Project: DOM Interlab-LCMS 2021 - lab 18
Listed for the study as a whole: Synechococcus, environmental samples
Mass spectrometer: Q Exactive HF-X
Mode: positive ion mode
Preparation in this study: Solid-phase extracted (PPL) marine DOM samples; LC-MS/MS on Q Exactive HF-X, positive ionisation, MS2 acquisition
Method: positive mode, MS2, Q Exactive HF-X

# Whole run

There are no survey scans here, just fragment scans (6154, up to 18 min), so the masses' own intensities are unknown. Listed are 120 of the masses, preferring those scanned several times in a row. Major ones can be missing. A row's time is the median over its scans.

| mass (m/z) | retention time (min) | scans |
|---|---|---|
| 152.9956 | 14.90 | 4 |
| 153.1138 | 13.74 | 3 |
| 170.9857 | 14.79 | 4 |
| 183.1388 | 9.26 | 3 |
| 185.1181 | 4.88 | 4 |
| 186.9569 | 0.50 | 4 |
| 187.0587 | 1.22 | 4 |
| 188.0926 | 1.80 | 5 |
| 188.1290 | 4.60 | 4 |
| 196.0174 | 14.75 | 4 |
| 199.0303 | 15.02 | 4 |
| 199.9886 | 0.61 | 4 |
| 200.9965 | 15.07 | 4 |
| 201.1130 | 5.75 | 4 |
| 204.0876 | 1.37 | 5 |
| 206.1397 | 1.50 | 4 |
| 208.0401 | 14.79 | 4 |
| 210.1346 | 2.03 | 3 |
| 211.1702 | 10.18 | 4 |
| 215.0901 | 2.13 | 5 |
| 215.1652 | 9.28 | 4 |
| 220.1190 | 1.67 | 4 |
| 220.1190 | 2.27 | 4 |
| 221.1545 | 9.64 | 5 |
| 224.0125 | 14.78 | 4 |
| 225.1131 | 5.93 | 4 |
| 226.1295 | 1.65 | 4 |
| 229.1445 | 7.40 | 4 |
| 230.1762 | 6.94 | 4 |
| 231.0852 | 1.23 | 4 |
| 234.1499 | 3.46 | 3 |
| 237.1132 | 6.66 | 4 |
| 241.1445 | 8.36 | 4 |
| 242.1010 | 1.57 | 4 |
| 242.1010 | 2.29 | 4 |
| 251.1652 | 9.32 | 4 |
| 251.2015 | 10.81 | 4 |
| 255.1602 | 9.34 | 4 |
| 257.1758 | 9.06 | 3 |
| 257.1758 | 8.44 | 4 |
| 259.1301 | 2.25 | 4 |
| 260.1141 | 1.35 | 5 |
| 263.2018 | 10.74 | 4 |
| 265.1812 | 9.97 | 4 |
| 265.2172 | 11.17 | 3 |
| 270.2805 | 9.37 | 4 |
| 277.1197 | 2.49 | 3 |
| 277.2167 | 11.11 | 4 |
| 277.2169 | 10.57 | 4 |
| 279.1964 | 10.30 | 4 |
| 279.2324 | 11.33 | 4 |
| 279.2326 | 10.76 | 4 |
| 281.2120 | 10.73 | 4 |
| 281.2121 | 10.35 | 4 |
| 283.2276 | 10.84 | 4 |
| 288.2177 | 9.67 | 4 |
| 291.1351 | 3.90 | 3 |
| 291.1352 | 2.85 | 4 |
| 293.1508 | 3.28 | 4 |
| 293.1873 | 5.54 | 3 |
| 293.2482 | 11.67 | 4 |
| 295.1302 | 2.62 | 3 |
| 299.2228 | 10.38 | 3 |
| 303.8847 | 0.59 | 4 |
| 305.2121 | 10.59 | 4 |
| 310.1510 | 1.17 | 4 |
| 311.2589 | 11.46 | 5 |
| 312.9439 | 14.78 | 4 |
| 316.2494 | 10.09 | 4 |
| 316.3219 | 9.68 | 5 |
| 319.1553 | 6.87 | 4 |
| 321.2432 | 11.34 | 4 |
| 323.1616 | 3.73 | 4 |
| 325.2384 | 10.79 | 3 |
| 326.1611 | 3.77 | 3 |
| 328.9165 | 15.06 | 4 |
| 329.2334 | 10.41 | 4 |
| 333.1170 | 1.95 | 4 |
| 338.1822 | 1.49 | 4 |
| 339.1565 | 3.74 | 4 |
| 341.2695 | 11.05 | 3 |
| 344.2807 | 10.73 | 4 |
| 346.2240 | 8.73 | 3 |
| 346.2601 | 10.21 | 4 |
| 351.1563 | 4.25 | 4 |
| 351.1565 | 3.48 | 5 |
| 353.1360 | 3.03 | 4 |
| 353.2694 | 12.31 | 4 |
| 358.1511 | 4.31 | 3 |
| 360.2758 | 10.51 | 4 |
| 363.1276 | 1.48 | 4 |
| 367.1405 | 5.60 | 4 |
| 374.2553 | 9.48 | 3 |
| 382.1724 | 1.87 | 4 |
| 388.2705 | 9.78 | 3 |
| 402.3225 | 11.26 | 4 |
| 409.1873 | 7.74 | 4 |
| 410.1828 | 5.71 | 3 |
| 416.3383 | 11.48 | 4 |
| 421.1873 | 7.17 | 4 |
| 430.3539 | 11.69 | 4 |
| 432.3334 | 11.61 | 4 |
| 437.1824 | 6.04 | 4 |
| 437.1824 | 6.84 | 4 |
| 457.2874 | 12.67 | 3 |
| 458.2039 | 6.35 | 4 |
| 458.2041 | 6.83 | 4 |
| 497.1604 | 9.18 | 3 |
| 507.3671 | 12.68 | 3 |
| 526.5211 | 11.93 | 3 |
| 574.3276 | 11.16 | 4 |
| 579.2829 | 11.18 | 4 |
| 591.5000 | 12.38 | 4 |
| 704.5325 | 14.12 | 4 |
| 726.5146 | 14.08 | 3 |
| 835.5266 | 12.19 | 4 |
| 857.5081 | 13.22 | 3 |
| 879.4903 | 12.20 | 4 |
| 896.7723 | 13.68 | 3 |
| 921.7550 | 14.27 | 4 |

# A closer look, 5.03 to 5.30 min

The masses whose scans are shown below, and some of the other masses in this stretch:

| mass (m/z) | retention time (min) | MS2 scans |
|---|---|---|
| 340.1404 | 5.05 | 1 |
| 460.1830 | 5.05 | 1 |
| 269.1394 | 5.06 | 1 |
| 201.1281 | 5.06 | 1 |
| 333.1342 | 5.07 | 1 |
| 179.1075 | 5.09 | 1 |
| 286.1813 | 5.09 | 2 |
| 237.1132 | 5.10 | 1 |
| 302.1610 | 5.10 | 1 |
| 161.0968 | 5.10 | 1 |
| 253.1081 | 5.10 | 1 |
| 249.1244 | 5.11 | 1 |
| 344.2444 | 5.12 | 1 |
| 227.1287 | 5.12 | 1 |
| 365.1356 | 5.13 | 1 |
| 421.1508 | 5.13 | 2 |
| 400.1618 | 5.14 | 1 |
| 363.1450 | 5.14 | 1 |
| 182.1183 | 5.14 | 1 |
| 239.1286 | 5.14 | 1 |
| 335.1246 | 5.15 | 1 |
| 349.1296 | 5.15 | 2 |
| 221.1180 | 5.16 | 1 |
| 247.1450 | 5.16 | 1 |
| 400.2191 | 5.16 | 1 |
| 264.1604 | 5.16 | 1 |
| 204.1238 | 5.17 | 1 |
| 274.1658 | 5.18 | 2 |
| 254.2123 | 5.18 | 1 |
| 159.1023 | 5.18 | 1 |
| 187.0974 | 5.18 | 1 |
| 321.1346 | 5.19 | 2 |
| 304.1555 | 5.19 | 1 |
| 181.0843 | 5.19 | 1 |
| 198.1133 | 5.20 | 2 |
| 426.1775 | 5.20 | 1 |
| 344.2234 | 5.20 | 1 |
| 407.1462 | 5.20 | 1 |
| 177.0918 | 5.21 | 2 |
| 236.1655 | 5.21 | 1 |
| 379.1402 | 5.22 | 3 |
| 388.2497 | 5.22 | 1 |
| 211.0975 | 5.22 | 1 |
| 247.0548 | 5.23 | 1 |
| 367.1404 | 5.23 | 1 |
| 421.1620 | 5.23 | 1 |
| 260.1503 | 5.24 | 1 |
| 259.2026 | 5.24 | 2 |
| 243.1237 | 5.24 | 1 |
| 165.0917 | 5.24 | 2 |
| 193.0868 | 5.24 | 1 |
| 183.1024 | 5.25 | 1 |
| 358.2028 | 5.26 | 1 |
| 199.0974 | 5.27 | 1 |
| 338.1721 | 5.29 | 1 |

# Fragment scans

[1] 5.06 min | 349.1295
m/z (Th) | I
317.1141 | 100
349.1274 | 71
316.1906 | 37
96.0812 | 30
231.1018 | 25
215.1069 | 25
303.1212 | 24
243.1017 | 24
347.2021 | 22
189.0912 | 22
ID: Best ion formula, uncertain: C18H21O7+. (p = 0.85).
Candidates for C18H20O7 [M+H]+, with the chance of each:
  Roseopurpurin C, COC1(C)C(O)C(=O)C(C)=C2OC(=O)c3c(C)cc(O)c(C)c3OC21, p=20%
  something else, p=80%

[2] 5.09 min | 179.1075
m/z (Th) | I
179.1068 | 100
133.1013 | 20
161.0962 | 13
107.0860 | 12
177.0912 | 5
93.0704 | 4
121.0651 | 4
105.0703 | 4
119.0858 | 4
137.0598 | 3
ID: Level 4: C11H15O2+.

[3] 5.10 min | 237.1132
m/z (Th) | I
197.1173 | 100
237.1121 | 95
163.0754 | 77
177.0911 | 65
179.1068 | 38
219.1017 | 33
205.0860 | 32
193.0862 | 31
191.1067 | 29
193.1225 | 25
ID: The ion is C13H17O4+. (p = 1.00)

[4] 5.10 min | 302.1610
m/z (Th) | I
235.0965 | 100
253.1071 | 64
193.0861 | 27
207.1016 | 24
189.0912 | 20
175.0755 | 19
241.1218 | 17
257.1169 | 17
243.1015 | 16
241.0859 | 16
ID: The ion is C14H24NO6+. (p = 0.95)

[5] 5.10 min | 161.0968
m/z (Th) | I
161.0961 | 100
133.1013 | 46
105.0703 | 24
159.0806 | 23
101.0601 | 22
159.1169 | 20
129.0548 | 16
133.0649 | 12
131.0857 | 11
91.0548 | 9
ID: The ion is C11H13O+. (p = 1.00)

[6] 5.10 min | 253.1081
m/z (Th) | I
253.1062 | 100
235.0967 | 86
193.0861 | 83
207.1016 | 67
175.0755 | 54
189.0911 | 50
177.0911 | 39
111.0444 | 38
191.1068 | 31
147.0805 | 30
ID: The ion is C13H17O5+. (p = 0.99)

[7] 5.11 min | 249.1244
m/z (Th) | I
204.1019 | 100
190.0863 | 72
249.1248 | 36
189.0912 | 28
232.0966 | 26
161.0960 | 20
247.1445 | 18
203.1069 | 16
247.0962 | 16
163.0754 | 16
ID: Best ion formula, uncertain: C13H17N2O3+. (p = 0.85)

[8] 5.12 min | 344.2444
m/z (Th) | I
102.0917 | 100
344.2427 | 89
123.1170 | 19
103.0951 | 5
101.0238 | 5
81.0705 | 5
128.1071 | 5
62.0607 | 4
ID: Likely formula C18H33NO5 ([M+H]+, ion C18H34NO5+). (p = 0.94).
Candidates for C18H33NO5 [M+H]+, with the chance of each:
  CCCOC(=O)CCC(=O)OC1CC(C)(C)N(CCO)C(C)(C)C1 (in silico), p=7%
  CC(C)OC(=O)CCC(=O)OC1CC(C)(C)N(CCO)C(C)(C)C1 (in silico), p=4%
  something else, p=89%

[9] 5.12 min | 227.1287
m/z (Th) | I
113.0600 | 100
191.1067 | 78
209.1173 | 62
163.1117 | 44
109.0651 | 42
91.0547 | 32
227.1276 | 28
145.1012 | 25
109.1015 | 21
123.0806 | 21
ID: Likely formula C12H18O4 ([M+H]+, ion C12H19O4+). (p = 0.91)

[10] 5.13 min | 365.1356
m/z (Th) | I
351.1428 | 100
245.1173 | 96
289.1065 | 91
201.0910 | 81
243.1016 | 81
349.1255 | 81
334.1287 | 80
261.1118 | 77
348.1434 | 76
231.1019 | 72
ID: Reads as calcium adduct ion (CaC11H28NO8Na+). This scan alone may not settle the call. (p = 0.56)

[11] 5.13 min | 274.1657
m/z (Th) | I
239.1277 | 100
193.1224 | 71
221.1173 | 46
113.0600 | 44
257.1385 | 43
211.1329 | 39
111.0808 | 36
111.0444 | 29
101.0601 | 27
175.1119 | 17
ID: The ion is C13H24NO5+. (p = 1.00)

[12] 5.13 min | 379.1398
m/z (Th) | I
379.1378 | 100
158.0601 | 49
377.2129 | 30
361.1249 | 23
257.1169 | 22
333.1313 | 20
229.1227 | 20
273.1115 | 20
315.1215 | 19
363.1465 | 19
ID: Best ion formula, uncertain: C19H23O8+. (p = 0.85)

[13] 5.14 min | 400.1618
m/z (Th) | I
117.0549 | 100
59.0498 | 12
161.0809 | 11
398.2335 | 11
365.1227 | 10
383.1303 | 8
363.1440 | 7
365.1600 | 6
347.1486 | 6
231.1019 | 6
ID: Neutral losses: H2O + NH3 to 365.1227. Best ion formula, uncertain: C18H26NO9+. (p = 0.64)

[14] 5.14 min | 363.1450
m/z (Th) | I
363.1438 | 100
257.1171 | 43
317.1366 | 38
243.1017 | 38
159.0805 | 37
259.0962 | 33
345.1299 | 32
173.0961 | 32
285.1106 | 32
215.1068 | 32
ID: Likely formula C19H22O7 ([M+H]+, ion C19H23O7+). (p = 0.92).
Candidates for C19H22O7 [M+H]+, with the chance of each:
  Nagilactone C, CC(C)c1oc(=O)cc2c1C(O)C1OC(=O)C3(C)C(O)C4OC4C2(C)C13, p=22%
  CC(CO)C1OC(=O)C=C2C3(C)CC4OC4C4(C)C(=O)OC(C34)C3OC213, p=5%
  CCC1=C(C)C(=O)C23CC(C)C4(O2)C(OC)=CC(=O)C4(OO)C(=O)C13C, p=4%
  something else, p=69%

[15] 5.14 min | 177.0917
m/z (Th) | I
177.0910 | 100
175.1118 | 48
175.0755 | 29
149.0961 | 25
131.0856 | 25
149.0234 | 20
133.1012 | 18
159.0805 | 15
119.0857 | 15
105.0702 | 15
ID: Neutral losses: H2O to 159.0805, CO to 149.0961, CO2 to 133.1012, CH2O2 to 131.0856. The ion is C11H13O2+. (p = 0.99)

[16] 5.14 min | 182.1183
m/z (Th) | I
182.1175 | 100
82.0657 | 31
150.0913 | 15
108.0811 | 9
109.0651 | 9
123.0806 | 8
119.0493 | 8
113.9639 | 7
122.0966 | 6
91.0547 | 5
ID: The ion is C10H16NO2+. (p = 1.00)

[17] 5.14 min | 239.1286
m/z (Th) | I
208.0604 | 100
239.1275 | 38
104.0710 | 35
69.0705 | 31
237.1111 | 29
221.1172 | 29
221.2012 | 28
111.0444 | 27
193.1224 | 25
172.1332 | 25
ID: Neutral losses: H2O to 221.1172, CH2O2 to 193.1224. Likely formula C13H18O4 ([M+H]+, ion C13H19O4+). (p = 0.97)

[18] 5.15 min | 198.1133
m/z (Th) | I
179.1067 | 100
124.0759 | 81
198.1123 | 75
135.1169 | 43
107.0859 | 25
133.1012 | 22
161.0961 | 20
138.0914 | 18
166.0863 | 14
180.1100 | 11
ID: Neutral losses: CH4O to 166.0863, C2H4O2 to 138.0914. Likely formula C10H15NO3 ([M+H]+, ion C10H16NO3+).

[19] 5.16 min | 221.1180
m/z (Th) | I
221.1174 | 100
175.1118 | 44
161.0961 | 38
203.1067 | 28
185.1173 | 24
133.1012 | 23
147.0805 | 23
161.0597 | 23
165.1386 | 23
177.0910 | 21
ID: The ion is C13H17O3+. (p = 0.99)

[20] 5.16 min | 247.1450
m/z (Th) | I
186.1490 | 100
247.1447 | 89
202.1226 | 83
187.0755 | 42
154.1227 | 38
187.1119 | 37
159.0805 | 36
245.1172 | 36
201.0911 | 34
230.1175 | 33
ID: Neutral losses: NH3 to 230.1175, CH3NO to 202.1226. The ion is C14H19N2O2+. This scan alone may not settle the call. (p = 0.97)

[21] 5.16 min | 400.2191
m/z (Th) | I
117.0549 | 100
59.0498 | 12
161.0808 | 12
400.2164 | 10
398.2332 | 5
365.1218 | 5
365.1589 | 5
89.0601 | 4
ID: [M+NH4]+ of C16H30O10; best candidate, uncertain: COC(=O)COCCOCCOCCOCCOCCOCC(=O)OC. (p = 0.54).
Candidates for C16H30O10 [M+NH4]+, with the chance of each:
  COC(=O)COCCOCCOCCOCCOCCOCC(=O)OC, p=54%
  something else, p=46%

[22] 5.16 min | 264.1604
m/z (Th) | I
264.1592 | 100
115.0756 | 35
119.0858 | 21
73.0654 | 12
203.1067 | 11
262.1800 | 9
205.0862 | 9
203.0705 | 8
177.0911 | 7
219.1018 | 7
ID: Neutral losses: C2H7N to 219.1018, C3H9N to 205.0862. Likely formula C15H18O3 ([M+NH4]+, ion C15H22NO3+). (p = 0.82)

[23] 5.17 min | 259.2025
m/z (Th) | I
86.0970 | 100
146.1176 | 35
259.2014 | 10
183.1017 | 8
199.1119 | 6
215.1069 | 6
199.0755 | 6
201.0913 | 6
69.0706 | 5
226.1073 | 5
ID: Likely formula C13H26N2O3 ([M+H]+, ion C13H27N2O3+). (p = 0.87).
Candidates for C13H26N2O3 [M+H]+, with the chance of each:
  Leu-leu-ome, COC(=O)C(CC(C)C)NC(=O)C(N)CC(C)C, p=15%
  methyl 2-(3-isopentylureido)-3-methylpentanoate, CCC(C)C(NC(=O)NCCC(C)C)C(=O)OC, p=6%
  CCC(C)C(NC(=O)C(N)CC(C)C)C(=O)OC (in silico), p=5%
  something else, p=74%

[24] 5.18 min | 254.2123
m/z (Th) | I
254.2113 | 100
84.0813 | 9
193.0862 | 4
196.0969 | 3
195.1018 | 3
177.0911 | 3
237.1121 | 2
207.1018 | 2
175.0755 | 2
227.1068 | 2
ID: Best ion formula, uncertain: C15H28NO2+.

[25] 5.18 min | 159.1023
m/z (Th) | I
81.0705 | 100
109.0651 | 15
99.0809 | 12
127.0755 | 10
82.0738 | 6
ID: Likely formula C8H14O3 ([M+H]+, ion C8H15O3+). (p = 0.94)

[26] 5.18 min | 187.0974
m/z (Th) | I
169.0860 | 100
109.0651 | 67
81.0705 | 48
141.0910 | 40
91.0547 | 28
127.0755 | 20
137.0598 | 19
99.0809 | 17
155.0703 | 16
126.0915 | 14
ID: Likely formula C9H14O4 ([M+H]+, ion C9H15O4+). (p = 0.90)

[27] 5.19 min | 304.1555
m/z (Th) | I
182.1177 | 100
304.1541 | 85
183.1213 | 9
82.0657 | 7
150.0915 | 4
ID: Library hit: Cocaine; C17H21NO4; [M+H]+; COC(=O)C1C(OC(=O)c2ccccc2)CC2CCC1N2C.

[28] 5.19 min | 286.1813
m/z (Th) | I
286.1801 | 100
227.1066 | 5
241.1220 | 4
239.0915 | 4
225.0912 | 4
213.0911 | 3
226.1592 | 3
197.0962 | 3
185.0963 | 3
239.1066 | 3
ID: Neutral losses: C2H7N to 241.1220, C3H9N to 227.1066, C2H4O2 to 226.1592. Best ion formula, uncertain: C18H24NO2+. (p = 0.80)

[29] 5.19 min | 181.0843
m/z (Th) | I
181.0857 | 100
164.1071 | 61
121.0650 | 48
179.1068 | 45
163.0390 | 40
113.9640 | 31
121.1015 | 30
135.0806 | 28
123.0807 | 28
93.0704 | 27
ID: Elutes with scan 25, and together they fit one molecule, C8H14O3, as [M+H]+ there and [M+Na]+ here. From this scan alone: No annotation.

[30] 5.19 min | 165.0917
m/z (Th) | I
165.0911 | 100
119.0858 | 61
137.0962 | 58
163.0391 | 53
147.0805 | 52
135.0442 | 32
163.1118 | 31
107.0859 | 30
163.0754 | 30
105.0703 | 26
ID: Neutral losses: H2O to 147.0805, CO to 137.0962, CH2O2 to 119.0858, C2H4O2 to 105.0703. Tentatively Duroquinone, CC1=C(C)C(=O)C(C)=C(C)C1=O or a related isomer (C10H12O2, [M+H]+). (p = 0.51).
Candidates for C10H12O2 [M+H]+, with the chance of each:
  Duroquinone, CC1=C(C)C(=O)C(C)=C(C)C1=O, p=30%
  something else, p=70%

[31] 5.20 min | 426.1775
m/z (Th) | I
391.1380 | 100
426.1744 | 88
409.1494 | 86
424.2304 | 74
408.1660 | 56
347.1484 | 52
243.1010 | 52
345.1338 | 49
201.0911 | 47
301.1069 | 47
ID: Neutral losses: NH3 to 409.1494, H2O to 408.1660, H2O + NH3 to 391.1380. Best ion formula, uncertain: C20H28NO9+. (p = 0.84)

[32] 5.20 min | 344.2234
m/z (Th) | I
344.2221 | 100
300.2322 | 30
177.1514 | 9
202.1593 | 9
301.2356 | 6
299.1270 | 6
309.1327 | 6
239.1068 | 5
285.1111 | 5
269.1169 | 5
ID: Neutral losses: CO2 to 300.2322. Best ion formula, uncertain: C21H30NO3+. (p = 0.87)

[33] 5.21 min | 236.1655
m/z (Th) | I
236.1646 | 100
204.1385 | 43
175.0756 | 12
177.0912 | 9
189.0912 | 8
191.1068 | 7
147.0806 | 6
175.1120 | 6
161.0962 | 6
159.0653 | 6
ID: Neutral losses: CH4O to 204.1385, C2H7N to 191.1068, C3H9N to 177.0912. Likely formula C14H21NO2 ([M+H]+, ion C14H22NO2+). (p = 0.86)

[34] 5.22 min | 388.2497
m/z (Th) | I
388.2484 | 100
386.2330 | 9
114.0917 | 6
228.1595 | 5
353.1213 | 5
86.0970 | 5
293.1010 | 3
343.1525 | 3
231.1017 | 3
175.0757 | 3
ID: Best ion formula, uncertain: C23H34NO4+.

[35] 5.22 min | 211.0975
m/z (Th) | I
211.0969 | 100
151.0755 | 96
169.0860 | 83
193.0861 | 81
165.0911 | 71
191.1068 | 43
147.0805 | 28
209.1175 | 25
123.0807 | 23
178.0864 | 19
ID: The ion is C11H15O4+. (p = 1.00)

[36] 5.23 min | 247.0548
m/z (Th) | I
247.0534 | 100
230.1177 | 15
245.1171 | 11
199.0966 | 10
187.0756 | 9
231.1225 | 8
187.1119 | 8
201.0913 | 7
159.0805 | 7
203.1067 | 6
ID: Unknown.

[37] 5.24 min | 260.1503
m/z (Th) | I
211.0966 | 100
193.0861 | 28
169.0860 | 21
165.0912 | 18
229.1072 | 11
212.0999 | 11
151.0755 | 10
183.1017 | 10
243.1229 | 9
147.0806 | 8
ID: Likely formula C12H18O5 ([M+NH4]+, ion C12H22NO5+). (p = 0.99)

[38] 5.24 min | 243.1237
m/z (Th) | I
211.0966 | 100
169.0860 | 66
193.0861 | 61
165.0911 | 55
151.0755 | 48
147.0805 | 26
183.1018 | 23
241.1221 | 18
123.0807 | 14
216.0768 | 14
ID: Appears at about the same time as scan 37, and the two masses fit one molecule, C12H18O5, as [M+NH4]+ there and [M+H]+ here. That would make the ion C12H19O5+.

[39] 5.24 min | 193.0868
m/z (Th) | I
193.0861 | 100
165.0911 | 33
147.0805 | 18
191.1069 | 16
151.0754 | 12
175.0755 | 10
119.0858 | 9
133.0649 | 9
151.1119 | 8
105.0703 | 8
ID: The ion is C11H13O3+. (p = 1.00)

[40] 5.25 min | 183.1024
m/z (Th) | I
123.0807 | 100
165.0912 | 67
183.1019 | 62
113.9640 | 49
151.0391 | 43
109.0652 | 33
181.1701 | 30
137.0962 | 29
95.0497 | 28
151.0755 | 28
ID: Neutral losses: H2O to 165.0912, CH4O to 151.0755, CH2O2 to 137.0962, C2H4O2 to 123.0807. Likely formula C10H14O3 ([M+H]+, ion C10H15O3+). (p = 0.77)

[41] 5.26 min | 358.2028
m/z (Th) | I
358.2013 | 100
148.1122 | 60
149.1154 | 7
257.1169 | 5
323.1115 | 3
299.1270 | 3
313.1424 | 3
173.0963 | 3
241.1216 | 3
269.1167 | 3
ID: Best ion formula, uncertain: C21H28NO4+. (p = 0.83)

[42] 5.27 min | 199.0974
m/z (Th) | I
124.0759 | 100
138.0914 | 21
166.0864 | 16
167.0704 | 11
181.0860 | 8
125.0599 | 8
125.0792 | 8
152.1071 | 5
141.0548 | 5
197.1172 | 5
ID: Neutral losses: CH4O to 167.0704. Likely formula C10H14O4 ([M+H]+, ion C10H15O4+). Some main peaks are unassigned, so the spectrum may be mixed.

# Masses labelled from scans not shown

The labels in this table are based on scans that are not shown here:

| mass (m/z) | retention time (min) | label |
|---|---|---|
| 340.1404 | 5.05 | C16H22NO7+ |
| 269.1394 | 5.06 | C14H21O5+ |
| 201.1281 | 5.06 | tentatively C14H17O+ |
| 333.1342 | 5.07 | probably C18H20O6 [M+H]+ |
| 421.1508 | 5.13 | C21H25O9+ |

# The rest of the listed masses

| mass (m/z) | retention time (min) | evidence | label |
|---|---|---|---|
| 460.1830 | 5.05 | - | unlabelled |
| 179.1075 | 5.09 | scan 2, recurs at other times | C11H15O2+ (perhaps background, or a peak's tail) |
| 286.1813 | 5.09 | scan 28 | tentatively C18H24NO2+ |
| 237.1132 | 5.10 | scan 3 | C13H17O4+ |
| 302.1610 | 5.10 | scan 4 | C14H24NO6+ |
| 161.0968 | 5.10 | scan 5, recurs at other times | C11H13O+ (perhaps background, or a peak's tail) |
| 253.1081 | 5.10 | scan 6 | C13H17O5+ |
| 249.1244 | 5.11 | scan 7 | tentatively C13H17N2O3+ |
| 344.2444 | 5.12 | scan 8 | probably C18H33NO5 [M+H]+ |
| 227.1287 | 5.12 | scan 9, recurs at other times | probably C12H18O4 [M+H]+ (perhaps background, or a peak's tail) |
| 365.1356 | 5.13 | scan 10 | probably a calcium adduct ion |
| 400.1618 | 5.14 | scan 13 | tentatively C18H26NO9+ |
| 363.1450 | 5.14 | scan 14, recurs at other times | probably C19H22O7 [M+H]+ (perhaps background, or a peak's tail) |
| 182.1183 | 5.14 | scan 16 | C10H16NO2+ |
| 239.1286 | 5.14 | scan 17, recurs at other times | probably C13H18O4 [M+H]+ (perhaps background, or a peak's tail) |
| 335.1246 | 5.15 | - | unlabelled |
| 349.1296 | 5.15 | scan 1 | tentatively C18H21O7+ |
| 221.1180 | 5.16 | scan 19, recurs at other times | C13H17O3+ (perhaps background, or a peak's tail) |
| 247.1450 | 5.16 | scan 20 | probably C14H19N2O2+ |
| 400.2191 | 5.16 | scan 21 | tentatively COC(=O)COCCOCCOCCOCCOCCOCC(=O)OC, C16H30O10 [M+NH4]+, usually a lab contaminant |
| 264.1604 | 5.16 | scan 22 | probably C15H18O3 [M+NH4]+ |
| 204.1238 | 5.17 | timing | probably [M+NH4]+ of the molecule that gives 187.0974 (C9H14O4) |
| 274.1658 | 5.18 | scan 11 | C13H24NO5+ |
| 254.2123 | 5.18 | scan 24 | tentatively C15H28NO2+ |
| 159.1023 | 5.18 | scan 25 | probably C8H14O3 [M+H]+ |
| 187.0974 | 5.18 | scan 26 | probably C9H14O4 [M+H]+ |
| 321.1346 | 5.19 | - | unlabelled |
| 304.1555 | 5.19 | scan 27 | putatively Cocaine, C17H21NO4 [M+H]+ |
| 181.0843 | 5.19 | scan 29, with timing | probably [M+Na]+ of the molecule that gives 159.1023 (C8H14O3) |
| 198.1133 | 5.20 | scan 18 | probably C10H15NO3 [M+H]+ |
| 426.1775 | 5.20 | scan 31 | tentatively C20H28NO9+ |
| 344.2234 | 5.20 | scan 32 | tentatively C21H30NO3+ |
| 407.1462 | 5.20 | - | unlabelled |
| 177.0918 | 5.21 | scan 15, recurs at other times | C11H13O2+ (perhaps background, or a peak's tail) |
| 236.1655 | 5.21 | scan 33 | probably C14H21NO2 [M+H]+ |
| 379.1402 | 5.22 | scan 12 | tentatively C19H23O8+ |
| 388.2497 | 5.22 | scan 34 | tentatively C23H34NO4+ |
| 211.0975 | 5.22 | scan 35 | C11H15O4+ |
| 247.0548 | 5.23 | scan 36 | unlabelled |
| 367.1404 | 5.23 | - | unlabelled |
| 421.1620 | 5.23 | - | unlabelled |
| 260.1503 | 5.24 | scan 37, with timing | probably [M+NH4]+ of the molecule that gives 243.1237 (C12H18O5) |
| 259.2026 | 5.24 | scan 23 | probably C13H26N2O3 [M+H]+ |
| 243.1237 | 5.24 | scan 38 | probably C12H18O5 [M+H]+ |
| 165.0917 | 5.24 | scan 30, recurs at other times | tentatively Duroquinone or an isomer, C10H12O2 [M+H]+ (perhaps background, or a peak's tail) |
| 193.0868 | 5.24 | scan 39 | C11H13O3+ |
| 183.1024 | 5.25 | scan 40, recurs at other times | probably C10H14O3 [M+H]+ (perhaps background, or a peak's tail) |
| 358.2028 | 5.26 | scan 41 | tentatively C21H28NO4+ |
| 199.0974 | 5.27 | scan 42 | probably C10H14O4 [M+H]+ (the spectrum may be mixed) |
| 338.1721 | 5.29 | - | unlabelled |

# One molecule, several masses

- At 5.18 min, 2 masses probably come from one molecule, C8H14O3: 159.1023 [M+H]+ and 181.0843 [M+Na]+.
- At 5.18 min, 2 masses probably come from one molecule, C9H14O4: 187.0974 [M+H]+ and 204.1238 [M+NH4]+.
- At 5.24 min, 2 masses probably come from one molecule, C12H18O5: 243.1237 [M+H]+ and 260.1503 [M+NH4]+.